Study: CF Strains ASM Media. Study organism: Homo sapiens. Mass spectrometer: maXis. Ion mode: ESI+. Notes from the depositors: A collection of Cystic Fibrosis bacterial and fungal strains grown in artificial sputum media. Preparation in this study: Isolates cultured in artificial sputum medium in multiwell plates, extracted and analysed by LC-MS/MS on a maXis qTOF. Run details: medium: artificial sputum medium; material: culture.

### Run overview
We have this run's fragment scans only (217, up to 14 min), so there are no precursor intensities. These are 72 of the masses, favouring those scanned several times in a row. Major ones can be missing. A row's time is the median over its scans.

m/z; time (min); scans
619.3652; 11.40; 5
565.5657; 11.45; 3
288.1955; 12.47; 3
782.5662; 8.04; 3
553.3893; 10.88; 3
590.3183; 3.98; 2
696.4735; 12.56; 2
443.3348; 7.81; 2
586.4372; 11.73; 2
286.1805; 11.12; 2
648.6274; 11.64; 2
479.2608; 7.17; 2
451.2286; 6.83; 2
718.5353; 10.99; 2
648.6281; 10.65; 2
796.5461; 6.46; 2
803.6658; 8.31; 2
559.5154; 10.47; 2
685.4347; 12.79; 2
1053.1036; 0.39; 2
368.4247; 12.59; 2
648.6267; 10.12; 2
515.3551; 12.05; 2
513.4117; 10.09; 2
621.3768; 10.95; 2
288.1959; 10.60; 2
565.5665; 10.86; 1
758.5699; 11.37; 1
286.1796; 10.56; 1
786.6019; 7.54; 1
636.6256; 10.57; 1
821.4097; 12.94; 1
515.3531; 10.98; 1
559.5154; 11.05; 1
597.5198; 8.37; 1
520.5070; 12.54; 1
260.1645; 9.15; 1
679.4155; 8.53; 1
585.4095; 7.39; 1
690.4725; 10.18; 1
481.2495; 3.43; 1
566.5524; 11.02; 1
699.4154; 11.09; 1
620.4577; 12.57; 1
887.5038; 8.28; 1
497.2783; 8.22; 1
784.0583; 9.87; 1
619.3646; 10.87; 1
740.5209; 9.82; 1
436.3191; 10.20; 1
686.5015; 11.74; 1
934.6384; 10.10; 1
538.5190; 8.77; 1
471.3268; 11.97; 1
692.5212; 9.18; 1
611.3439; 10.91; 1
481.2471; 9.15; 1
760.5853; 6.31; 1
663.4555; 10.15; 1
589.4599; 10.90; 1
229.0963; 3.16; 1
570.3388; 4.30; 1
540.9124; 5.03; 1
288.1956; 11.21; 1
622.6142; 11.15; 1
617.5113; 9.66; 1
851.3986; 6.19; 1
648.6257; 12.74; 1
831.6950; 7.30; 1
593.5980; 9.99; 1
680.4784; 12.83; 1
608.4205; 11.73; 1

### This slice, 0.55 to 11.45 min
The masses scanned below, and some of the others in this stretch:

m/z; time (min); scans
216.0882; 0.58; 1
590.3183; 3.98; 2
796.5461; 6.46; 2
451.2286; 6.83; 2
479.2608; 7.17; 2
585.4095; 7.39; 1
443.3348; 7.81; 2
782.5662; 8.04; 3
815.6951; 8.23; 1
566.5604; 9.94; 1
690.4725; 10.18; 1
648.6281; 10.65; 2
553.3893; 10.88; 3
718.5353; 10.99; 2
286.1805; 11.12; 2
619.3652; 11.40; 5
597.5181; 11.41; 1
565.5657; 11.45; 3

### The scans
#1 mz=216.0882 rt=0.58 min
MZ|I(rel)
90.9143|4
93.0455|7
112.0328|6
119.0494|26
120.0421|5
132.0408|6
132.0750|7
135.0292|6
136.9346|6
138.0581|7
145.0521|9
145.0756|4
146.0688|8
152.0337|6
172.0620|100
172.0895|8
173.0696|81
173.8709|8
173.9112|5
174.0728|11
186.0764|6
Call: C10H10N5O+; most likely C10H9N5O as [M+H]+. No structure assigned. Estimated probability 0.77.
Fragment ions: 93.0455 C5H5N2+; 135.0292 C5H3N4O+; 172.0620 C8H6N5+; 186.0764 C9H8N5+
Chance of each structure for C10H9N5O [M+H]+: COc1ccn(-c2ncnc3nc[nH]c23)c1 (in silico): 9%; 1-(1H-imidazo[2,1-f]purin-7-yl)propan-2-one, CC(=O)Cc1cnc2c3[nH]cnc3ncn12: 4%; none of these: 87%

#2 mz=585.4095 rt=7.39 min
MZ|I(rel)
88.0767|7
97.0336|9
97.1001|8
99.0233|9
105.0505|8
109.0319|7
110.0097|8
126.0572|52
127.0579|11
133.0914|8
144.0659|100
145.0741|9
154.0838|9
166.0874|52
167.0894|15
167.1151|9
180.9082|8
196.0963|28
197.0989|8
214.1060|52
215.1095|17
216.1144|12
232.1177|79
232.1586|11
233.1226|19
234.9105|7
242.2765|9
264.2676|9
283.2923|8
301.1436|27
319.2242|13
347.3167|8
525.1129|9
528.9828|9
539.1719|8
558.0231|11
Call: Best ion formula, uncertain: C31H57N2O8+. Estimated probability 0.59. Class: Organooxygen compounds.
Fragment ions: 88.0767 C4H10NO+; 97.1001 C7H13+; 110.0097 CH4NO5+; 144.0659 C6H10NO3+; 166.0874 C9H12NO2+; 196.0963 C10H14NO3+; 214.1060 C10H16NO4+; 232.1177 C10H18NO5+; 264.2676 C18H34N+; 301.1436 C18H21O4+; 347.3167 C20H43O4+
Chance of each structure for C31H56N2O8 [M+H]+: N-Butylglucosamine ester derivative A, CCCCCCCCC=CCCCCCC(=O)NC(C(=O)OC1OC(CO)C(O)C(O)C1NC(=O)CCC)C(C)C: 10%; CCCCCCC=CCCCCCCCC(=O)NC(C(=O)OC1OC(CO)C(O)C(O)C1NC(=O)CCC)C(C)C: 6%; CCCCCCCC=CCCCCCCC(=O)NC(C(=O)OC1OC(CO)C(O)C(O)C1NC(=O)CCC)C(C)C: 6%; none of these: 78%

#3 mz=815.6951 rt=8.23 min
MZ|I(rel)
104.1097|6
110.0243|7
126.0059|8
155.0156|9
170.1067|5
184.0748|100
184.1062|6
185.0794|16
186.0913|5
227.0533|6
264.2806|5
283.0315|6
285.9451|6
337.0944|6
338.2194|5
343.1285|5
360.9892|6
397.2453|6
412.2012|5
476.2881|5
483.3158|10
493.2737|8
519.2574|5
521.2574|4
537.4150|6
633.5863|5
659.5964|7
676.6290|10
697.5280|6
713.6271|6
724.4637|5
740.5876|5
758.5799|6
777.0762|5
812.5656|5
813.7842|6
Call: Probably SM 42:1;O2, C47H95N2O6P, as [M+H]+. Estimated probability 0.74.
Fragment ions: 110.0243 C5H4NO2+; 186.0913 C12H12NO+

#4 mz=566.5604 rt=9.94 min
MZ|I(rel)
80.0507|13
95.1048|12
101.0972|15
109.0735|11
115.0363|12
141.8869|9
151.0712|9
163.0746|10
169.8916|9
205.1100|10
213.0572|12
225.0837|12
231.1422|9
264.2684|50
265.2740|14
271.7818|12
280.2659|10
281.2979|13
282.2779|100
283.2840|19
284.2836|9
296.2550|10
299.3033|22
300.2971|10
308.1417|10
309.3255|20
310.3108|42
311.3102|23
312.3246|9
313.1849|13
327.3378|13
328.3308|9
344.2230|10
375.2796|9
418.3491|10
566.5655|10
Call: Low-mass fragments fit 101.0972 C6H13O+, 80.0507 C5H6N+.

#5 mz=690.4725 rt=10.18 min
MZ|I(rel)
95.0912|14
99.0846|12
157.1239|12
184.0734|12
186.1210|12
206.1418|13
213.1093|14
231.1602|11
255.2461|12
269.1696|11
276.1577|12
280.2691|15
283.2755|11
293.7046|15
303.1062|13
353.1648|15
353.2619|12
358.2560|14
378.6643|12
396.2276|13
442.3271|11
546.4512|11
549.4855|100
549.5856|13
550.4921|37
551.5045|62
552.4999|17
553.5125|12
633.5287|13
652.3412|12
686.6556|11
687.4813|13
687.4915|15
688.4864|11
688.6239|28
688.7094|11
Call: Tentatively the lipid PS 30:0 (C36H70NO10P, [M+H-H2O]+).

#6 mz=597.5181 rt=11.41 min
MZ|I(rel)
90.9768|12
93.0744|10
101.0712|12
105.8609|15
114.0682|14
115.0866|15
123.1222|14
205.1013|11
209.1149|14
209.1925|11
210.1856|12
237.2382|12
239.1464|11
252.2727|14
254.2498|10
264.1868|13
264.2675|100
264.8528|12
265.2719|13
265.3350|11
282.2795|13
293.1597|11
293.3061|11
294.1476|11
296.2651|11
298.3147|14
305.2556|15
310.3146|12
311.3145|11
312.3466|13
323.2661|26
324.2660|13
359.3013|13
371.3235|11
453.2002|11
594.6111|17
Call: Low-mass fragments fit 115.0866 C5H11N2O+, 101.0712 C4H9N2O+.

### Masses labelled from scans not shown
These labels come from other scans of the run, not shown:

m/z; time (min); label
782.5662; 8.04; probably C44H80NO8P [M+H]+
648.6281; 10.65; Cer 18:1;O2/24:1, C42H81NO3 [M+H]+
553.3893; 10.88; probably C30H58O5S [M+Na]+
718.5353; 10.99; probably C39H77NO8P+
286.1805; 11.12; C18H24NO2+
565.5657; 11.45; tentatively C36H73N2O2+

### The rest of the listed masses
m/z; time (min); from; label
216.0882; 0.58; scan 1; probably C10H9N5O [M+H]+
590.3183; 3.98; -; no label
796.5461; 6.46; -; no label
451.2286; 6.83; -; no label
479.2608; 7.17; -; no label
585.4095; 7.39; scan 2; tentatively C31H57N2O8+
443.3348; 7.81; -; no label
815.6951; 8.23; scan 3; likely SM 42:1;O2, C47H95N2O6P [M+H]+
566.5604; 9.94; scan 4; no label
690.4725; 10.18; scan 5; tentatively PS 30:0, C36H70NO10P [M+H-H2O]+
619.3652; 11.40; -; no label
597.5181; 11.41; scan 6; no label